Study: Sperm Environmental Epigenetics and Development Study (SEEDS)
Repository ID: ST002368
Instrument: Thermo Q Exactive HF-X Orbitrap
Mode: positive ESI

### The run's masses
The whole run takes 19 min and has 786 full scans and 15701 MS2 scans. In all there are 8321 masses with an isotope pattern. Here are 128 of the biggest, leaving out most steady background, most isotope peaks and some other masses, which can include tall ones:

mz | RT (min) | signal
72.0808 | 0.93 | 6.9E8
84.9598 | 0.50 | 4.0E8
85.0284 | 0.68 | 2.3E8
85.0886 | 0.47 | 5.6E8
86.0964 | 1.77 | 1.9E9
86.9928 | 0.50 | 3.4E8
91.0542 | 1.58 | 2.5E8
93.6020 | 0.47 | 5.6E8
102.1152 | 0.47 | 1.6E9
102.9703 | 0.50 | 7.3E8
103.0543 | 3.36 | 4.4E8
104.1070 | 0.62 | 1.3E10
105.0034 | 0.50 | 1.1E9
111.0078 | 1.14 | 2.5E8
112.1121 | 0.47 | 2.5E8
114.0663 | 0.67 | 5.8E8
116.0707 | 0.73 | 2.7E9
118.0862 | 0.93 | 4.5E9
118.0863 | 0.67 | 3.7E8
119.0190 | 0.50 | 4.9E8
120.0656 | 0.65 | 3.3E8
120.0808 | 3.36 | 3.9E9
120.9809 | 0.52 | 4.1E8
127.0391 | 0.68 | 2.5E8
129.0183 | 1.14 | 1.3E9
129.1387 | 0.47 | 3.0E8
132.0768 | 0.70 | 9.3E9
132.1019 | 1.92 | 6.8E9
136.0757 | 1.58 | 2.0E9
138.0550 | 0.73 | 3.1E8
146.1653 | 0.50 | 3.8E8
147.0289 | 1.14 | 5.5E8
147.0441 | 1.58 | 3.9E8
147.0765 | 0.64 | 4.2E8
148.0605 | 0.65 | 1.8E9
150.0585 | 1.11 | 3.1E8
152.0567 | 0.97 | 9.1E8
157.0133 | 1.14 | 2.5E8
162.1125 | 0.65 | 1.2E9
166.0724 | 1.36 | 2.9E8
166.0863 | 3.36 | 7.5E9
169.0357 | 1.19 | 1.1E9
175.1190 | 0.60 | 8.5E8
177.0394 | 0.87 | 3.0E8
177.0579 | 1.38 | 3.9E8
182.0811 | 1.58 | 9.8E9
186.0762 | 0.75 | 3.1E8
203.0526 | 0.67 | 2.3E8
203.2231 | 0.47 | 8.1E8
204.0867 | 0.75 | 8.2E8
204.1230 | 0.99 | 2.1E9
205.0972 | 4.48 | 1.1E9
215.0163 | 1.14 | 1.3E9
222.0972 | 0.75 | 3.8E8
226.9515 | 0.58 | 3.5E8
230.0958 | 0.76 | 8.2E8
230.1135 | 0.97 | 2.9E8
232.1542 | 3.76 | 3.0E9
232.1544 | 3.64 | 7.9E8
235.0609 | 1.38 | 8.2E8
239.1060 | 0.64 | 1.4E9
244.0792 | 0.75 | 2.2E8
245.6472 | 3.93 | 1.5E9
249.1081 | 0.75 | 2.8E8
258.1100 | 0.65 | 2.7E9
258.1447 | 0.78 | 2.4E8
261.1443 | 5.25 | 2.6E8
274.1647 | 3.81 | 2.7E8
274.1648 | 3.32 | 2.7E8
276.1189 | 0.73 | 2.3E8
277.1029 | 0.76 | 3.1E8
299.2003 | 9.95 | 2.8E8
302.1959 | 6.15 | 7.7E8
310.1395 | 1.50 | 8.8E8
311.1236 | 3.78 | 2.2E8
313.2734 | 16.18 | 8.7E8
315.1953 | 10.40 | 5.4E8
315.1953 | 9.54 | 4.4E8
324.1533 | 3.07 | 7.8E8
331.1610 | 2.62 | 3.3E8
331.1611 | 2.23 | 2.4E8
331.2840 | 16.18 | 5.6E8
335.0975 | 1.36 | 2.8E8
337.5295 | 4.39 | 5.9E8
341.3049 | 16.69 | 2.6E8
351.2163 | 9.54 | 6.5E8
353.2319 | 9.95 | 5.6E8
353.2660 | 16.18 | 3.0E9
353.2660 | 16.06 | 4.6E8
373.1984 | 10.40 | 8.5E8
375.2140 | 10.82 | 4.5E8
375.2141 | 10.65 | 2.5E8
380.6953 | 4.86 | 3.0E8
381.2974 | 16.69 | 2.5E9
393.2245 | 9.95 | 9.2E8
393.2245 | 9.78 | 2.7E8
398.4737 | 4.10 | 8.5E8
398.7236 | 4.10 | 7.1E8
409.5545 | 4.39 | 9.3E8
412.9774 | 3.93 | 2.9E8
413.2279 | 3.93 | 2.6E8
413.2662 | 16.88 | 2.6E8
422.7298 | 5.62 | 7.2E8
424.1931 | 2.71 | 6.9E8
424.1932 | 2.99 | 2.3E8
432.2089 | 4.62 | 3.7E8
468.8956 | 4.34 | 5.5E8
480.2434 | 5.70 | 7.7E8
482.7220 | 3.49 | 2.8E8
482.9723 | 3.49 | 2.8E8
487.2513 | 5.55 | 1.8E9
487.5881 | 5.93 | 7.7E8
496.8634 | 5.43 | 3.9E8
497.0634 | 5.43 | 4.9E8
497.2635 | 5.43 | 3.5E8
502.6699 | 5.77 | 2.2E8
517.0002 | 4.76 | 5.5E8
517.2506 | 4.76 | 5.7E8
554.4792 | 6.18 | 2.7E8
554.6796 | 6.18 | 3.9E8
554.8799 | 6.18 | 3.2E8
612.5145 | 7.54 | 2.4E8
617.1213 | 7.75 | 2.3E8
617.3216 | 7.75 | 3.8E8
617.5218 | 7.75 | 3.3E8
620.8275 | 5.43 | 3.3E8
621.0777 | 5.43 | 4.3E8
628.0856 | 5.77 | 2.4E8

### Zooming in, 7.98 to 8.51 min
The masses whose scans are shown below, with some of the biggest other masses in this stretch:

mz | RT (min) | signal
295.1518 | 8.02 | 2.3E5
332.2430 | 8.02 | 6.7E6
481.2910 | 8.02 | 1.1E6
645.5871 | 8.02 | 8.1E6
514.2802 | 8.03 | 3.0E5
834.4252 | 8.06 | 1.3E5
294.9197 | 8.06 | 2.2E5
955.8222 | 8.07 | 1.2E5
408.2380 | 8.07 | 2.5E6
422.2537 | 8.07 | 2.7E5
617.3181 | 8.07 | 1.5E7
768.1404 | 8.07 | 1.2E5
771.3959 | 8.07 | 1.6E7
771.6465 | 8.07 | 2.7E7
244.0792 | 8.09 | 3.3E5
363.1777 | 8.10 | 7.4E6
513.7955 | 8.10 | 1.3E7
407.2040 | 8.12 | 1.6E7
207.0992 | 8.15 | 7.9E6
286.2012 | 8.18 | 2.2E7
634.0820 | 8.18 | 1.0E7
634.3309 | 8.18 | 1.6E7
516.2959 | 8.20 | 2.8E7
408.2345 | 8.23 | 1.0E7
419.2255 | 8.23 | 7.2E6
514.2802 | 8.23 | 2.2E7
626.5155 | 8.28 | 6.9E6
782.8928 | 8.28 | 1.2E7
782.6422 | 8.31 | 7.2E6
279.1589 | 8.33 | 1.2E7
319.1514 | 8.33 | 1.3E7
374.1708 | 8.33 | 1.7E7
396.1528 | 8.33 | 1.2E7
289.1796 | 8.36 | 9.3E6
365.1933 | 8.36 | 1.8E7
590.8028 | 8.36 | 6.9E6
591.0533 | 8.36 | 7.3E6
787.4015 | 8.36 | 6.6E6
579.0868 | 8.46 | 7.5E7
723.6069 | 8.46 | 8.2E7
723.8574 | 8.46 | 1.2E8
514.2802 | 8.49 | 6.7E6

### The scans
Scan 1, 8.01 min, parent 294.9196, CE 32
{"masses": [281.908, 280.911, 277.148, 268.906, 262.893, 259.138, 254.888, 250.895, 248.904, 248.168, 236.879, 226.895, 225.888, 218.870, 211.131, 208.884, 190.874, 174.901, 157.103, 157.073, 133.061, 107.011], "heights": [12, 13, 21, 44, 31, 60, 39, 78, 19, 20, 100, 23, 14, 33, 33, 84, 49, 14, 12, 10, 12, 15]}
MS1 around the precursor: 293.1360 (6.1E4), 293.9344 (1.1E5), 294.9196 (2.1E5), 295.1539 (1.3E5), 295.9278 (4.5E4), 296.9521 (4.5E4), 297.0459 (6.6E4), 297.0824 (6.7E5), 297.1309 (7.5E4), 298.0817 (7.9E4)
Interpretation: Reads as inorganic or metal-containing ion.

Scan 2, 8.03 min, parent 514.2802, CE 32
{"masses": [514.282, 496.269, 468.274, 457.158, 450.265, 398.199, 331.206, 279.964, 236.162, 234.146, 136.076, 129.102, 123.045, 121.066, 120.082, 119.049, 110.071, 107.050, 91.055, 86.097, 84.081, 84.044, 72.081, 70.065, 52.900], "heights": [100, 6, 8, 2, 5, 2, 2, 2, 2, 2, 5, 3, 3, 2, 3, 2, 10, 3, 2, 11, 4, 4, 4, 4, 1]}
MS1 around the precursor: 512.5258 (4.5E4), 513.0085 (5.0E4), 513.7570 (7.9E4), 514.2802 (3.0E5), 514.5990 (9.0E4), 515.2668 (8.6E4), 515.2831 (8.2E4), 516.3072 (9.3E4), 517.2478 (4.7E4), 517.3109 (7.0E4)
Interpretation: Ion formula probably C29H40NO7+. A better scan would help confirm this.
Peak formulas, by exact mass:
m/z 514.282 C29H40NO7+ precursor
m/z 496.269 C29H38NO6+ (H2O lost)
m/z 468.274 C28H38NO5+ (CH2O2 lost)
m/z 450.265 C28H36NO4+ (CH2O2 + H2O lost)
m/z 331.206 C24H27O+
m/z 136.076 C8H10NO+
m/z 123.045 C7H7O2+
m/z 121.066 C8H9O+
m/z 120.082 C8H10N+
m/z 119.049 C8H7O+
m/z 107.050 C7H7O+
m/z 91.055 C7H7+
m/z 86.097 C5H12N+
m/z 84.081 C5H10N+
m/z 84.044 C4H6NO+
m/z 72.081 C4H10N+
m/z 70.065 C4H8N+

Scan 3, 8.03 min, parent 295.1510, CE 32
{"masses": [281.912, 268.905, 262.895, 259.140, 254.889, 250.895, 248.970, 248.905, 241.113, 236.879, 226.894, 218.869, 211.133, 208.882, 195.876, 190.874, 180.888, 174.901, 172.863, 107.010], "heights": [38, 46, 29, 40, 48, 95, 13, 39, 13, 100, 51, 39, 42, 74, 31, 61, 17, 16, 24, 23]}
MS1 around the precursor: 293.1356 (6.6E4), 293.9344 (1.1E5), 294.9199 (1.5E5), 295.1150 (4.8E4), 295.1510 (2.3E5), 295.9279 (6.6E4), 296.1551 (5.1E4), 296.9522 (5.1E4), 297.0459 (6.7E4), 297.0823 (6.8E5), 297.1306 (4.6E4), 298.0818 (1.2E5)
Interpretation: Reads as inorganic or metal-containing ion.

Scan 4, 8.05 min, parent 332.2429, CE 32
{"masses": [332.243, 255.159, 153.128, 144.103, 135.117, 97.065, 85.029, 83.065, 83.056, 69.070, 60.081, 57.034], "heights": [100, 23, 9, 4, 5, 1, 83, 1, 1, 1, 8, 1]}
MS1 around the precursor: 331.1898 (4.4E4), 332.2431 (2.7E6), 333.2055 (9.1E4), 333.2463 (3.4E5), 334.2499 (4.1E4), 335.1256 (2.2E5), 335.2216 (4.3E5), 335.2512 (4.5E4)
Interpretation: Level 3: CAR 10:0;O | C17H33NO5 | [M+H]+.
Peak formulas, by exact mass:
m/z 332.243 C17H34NO5+ precursor
m/z 255.159 C14H23O4+
m/z 153.128 C10H17O+
m/z 144.103 C7H14NO2+
m/z 135.117 C10H15+
m/z 85.029 C4H5O2+
m/z 60.081 C3H10N+

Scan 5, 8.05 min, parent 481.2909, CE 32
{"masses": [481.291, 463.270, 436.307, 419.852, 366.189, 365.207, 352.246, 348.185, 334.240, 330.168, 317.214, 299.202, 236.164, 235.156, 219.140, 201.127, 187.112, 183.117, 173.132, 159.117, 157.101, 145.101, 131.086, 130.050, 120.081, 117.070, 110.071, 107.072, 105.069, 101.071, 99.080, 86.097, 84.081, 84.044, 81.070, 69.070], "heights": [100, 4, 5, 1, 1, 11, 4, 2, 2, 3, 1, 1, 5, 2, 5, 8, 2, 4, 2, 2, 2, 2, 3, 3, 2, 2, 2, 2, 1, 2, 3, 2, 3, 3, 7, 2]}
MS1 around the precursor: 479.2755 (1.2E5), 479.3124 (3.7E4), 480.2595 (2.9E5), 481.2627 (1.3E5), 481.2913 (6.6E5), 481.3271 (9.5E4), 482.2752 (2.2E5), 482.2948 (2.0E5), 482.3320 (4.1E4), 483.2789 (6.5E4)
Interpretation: Ion formula probably C25H41N2O7+. A better scan would help confirm this.
Peak formulas, by exact mass:
m/z 481.291 C25H41N2O7+ precursor
m/z 365.207 C19H29N2O5+
m/z 348.185 C22H24N2O2+•
m/z 334.240 C23H30N2+•
m/z 330.168 C16H26O7+•
m/z 317.214 C23H27N+•
m/z 201.127 C14H17O+
m/z 187.112 C13H15O+
m/z 183.117 C14H15+
m/z 173.132 C13H17+
m/z 159.117 C12H15+
m/z 157.101 C12H13+
m/z 145.101 C11H13+
m/z 131.086 C10H11+
m/z 130.050 C5H8NO3+
m/z 120.081 C8H10N+
m/z 117.070 C9H9+
m/z 107.072 C7H9N+•
m/z 105.069 C8H9+
m/z 101.071 C4H9N2O+
m/z 99.080 C6H11O+
m/z 86.097 C5H12N+
m/z 84.081 C5H10N+
m/z 84.044 C4H6NO+
m/z 81.070 C6H9+
m/z 69.070 C5H9+

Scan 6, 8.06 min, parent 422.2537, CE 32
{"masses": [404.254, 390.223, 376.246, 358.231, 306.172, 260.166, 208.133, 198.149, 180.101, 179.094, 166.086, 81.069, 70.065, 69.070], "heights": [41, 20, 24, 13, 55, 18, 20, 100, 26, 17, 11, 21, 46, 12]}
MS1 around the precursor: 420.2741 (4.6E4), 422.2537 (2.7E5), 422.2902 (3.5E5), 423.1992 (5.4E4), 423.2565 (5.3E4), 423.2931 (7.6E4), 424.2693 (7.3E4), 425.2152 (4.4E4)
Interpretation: Ion formula probably C23H36NO6+. The spectrum may be mixed.
Peak formulas, by exact mass:
m/z 208.133 C12H18NO2+
m/z 198.149 C11H20NO2+
m/z 180.101 C10H14NO2+
m/z 179.094 C10H13NO2+•
m/z 166.086 C9H12NO2+
m/z 81.069 C6H9+
m/z 70.065 C4H8N+
m/z 69.070 C5H9+

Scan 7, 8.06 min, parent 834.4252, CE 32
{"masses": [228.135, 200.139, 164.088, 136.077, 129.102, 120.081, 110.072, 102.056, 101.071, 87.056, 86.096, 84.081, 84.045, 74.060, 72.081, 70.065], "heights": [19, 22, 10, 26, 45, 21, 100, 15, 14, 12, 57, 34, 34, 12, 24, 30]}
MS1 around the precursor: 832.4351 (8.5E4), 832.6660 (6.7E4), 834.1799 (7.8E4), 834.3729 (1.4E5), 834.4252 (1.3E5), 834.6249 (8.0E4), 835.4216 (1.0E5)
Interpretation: By mass alone: 129.102 C6H13N2O+, 120.081 C8H10N+, 110.072 C5H8N3+, 101.071 C4H9N2O+, 86.096 C5H12N+, 84.081 C5H10N+, 84.045 C4H6NO+, 74.060 C3H8NO+, 72.081 C4H10N+, 70.065 C4H8N+. Possible markers: 120.081 (phenylalanine immonium), 110.072 (histidine immonium), 86.096 (leucine or isoleucine immonium). No formula scored well. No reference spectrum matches. The spectrum may be mixed.

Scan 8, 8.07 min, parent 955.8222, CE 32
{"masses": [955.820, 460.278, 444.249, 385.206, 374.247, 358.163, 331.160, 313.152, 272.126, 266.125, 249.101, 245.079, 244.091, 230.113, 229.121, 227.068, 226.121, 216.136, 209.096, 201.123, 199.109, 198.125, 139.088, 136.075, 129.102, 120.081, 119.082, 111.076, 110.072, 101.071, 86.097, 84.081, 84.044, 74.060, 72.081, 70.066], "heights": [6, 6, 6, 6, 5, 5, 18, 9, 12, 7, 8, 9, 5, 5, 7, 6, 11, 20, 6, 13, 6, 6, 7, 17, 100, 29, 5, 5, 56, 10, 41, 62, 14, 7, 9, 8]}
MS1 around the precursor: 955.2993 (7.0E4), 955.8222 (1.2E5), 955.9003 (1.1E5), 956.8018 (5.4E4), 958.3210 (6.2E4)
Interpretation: By mass alone: 129.102 C6H13N2O+, 120.081 C8H10N+, 110.072 C5H8N3+, 101.071 C4H9N2O+, 86.097 C5H12N+, 84.081 C5H10N+, 84.044 C4H6NO+, 74.060 C3H8NO+, 72.081 C4H10N+, 70.066 C4H8N+. Possible markers: 120.081 (phenylalanine immonium), 110.072 (histidine immonium), 86.097 (leucine or isoleucine immonium). No formula scored well. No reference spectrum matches. The spectrum may be mixed.

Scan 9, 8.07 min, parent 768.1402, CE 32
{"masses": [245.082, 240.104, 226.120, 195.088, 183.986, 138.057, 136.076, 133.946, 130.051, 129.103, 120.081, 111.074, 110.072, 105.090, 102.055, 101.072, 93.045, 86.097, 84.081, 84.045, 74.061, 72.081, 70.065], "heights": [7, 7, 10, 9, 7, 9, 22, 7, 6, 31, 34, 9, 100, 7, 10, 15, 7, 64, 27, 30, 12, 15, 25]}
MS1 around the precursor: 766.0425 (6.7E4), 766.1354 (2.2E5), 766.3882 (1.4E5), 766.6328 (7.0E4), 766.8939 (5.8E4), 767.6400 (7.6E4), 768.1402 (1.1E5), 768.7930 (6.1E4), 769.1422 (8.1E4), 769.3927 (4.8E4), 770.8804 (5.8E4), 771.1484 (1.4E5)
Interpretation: By mass alone: 136.076 C8H10NO+, 129.103 C6H13N2O+, 120.081 C8H10N+, 110.072 C5H8N3+, 102.055 C4H8NO2+, 101.072 C4H9N2O+, 93.045 C5H5N2+, 86.097 C5H12N+, 84.081 C5H10N+, 84.045 C4H6NO+, 72.081 C4H10N+, 70.065 C4H8N+. Possible markers: 136.076 (tyrosine immonium), 120.081 (phenylalanine immonium), 110.072 (histidine immonium). No formula scored well. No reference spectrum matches. The spectrum may be mixed.

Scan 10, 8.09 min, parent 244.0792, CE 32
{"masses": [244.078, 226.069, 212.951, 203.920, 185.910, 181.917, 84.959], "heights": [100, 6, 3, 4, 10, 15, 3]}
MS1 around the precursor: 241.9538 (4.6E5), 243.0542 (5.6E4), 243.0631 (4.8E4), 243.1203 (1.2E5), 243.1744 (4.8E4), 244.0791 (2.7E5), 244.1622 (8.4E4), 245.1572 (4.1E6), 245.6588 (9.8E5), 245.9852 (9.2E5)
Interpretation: Composition C8H15NNaO6+; not identified further.

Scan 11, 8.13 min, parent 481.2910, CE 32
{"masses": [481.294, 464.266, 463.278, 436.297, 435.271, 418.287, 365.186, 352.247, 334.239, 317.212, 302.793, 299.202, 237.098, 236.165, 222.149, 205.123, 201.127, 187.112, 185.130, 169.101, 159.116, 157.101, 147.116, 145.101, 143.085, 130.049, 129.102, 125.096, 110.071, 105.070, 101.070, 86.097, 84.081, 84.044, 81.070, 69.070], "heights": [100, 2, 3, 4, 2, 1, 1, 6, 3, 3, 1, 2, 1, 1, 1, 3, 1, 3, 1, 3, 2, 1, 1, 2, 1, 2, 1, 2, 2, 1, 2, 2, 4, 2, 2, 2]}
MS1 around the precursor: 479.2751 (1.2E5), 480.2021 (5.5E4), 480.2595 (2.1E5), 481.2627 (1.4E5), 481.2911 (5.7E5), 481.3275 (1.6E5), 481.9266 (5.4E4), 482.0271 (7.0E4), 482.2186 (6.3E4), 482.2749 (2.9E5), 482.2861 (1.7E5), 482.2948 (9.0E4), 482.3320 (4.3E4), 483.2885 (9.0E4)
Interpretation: Ion formula probably C25H41N2O7+. A better scan would help confirm this.
Peak formulas, by exact mass:
m/z 481.294 C25H41N2O7+ precursor
m/z 464.266 C25H38NO7+ (NH3 lost)
m/z 365.186 C22H25N2O3+
m/z 352.247 C20H34NO4+
m/z 334.239 C20H32NO3+
m/z 317.212 C20H29O3+
m/z 299.202 C20H27O2+
m/z 237.098 C9H17O7+
m/z 236.165 C14H22NO2+
m/z 222.149 C13H20NO2+
m/z 205.123 C13H17O2+
m/z 201.127 C14H17O+
m/z 187.112 C13H15O+
m/z 169.101 C13H13+
m/z 159.116 C12H15+
m/z 157.101 C12H13+
m/z 147.116 C11H15+
m/z 145.101 C11H13+
m/z 143.085 C11H11+
m/z 130.049 C5H8NO3+
m/z 129.102 C6H13N2O+
m/z 125.096 C8H13O+
m/z 105.070 C8H9+
m/z 101.070 C4H9N2O+
m/z 86.097 C5H12N+
m/z 84.081 C5H10N+
m/z 84.044 C4H6NO+
m/z 81.070 C6H9+
m/z 69.070 C5H9+

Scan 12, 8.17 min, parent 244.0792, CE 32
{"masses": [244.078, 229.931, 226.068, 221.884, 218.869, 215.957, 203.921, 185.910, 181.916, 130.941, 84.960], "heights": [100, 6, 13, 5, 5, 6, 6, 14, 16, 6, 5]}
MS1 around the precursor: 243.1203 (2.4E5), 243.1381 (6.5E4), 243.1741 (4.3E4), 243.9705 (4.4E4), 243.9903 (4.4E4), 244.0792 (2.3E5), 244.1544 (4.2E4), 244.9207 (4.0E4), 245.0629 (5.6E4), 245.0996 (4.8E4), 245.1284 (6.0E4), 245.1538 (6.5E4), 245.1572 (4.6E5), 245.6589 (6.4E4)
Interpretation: Ion formula probably C8H15NNaO6+.

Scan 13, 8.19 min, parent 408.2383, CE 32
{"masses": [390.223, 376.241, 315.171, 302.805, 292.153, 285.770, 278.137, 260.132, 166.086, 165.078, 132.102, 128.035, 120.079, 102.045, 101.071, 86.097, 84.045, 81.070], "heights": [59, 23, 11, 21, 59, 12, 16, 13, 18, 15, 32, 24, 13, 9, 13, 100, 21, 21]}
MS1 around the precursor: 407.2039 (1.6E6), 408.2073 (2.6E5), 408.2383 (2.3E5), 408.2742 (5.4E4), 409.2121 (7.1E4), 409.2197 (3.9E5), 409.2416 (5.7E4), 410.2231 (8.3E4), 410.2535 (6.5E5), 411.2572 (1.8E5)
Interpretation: Ion formula probably C22H34NO6+. The spectrum may be mixed.
Peak formulas, by exact mass:
m/z 292.153 C16H22NO4+
m/z 166.086 C9H12NO2+
m/z 165.078 C9H11NO2+•
m/z 132.102 C6H14NO2+
m/z 128.035 C5H6NO3+
m/z 86.097 C5H12N+
m/z 84.045 C4H6NO+
m/z 81.070 C6H9+

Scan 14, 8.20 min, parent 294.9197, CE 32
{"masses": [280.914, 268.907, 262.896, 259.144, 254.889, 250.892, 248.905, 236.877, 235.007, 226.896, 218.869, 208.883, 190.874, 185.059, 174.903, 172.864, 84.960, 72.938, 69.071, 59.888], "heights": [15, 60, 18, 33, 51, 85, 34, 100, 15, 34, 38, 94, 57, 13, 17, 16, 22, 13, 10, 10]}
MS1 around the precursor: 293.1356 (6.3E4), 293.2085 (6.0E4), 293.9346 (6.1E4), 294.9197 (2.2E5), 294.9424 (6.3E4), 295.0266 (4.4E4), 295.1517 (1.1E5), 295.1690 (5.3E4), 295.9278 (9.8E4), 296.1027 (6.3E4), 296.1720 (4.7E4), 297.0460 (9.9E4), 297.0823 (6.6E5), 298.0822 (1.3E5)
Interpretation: Reads as inorganic or metal-containing ion. The spectrum may be mixed.

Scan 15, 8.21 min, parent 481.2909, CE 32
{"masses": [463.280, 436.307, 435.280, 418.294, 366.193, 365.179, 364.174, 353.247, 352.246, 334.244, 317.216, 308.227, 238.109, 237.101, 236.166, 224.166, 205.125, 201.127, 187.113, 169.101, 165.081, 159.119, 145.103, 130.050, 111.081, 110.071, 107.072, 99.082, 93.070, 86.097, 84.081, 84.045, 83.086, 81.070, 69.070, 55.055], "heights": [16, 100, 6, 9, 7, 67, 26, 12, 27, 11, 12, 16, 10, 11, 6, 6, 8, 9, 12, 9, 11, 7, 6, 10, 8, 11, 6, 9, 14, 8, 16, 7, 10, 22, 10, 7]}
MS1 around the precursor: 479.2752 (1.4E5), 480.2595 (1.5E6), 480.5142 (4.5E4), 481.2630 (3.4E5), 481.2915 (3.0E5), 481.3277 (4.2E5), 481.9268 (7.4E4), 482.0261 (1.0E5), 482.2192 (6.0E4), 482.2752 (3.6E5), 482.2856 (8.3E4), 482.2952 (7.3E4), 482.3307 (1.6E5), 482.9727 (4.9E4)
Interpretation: Ion formula probably C25H41N2O7+. A better scan would help confirm this. The spectrum may be mixed.

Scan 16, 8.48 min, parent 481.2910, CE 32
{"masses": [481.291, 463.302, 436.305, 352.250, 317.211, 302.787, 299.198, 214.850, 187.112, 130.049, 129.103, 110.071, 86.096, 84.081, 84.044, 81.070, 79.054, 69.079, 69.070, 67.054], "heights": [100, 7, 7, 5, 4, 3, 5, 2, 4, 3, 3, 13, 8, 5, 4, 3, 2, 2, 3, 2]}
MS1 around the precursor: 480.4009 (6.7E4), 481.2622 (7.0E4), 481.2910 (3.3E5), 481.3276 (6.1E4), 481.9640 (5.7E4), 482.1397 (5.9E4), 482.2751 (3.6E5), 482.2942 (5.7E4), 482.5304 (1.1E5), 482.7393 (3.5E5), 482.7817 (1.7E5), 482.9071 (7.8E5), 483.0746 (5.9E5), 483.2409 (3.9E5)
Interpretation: Ion formula probably C25H41N2O7+. A better scan would help confirm this.
Peak formulas, by exact mass:
m/z 481.291 C25H41N2O7+ precursor
m/z 352.250 C23H32N2O+•
m/z 317.211 C20H29O3+
m/z 187.112 C13H15O+
m/z 130.049 C5H8NO3+
m/z 129.103 C6H13N2O+
m/z 86.096 C5H12N+
m/z 84.081 C5H10N+
m/z 84.044 C4H6NO+
m/z 81.070 C6H9+
m/z 79.054 C6H7+
m/z 69.070 C5H9+
m/z 67.054 C5H7+

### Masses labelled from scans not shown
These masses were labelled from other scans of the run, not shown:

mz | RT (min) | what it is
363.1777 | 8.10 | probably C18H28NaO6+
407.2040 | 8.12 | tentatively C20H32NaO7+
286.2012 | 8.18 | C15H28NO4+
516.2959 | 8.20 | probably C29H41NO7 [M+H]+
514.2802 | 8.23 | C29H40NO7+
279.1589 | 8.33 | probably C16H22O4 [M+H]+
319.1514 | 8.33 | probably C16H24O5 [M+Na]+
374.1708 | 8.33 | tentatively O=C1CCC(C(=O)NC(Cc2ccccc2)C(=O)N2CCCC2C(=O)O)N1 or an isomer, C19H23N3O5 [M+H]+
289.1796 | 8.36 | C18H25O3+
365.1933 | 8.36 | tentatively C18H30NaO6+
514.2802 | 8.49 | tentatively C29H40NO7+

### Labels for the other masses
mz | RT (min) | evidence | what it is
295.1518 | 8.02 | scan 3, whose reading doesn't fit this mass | not assigned
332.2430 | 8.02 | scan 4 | CAR 10:0;O, C17H33NO5 [M+H]+
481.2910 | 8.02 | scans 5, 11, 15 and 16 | tentatively C25H41N2O7+
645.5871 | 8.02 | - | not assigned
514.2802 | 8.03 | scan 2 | tentatively C29H40NO7+
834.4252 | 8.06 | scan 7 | not assigned
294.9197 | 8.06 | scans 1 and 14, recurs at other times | probably an inorganic or metal-containing ion (perhaps background, or a peak's tail)
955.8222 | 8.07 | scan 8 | not assigned
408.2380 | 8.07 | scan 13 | tentatively C22H34NO6+ (the spectrum may be mixed)
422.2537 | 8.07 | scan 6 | tentatively C23H36NO6+ (the spectrum may be mixed)
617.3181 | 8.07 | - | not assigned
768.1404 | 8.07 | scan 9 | not assigned
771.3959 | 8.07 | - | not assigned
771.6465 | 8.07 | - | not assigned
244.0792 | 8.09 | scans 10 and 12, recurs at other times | probably C8H15NNaO6+ (perhaps background, or a peak's tail)
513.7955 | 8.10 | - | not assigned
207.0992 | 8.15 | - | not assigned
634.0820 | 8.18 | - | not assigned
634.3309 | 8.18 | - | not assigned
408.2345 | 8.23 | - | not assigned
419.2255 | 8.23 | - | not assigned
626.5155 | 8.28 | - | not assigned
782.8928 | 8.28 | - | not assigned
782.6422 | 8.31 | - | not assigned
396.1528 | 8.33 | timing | probably [M+Na]+ of the molecule that gives 374.1708 (C19H23N3O5)
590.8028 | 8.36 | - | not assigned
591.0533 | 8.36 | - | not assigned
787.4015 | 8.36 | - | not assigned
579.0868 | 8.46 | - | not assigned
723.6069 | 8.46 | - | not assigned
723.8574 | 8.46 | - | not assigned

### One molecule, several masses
- At 8.33 min, 2 masses probably come from one molecule, tentatively O=C1CCC(C(=O)NC(Cc2ccccc2)C(=O)N2CCCC2C(=O)O)N1 or an isomer (C19H23N3O5): 374.1708 [M+H]+ and 396.1528 [M+Na]+.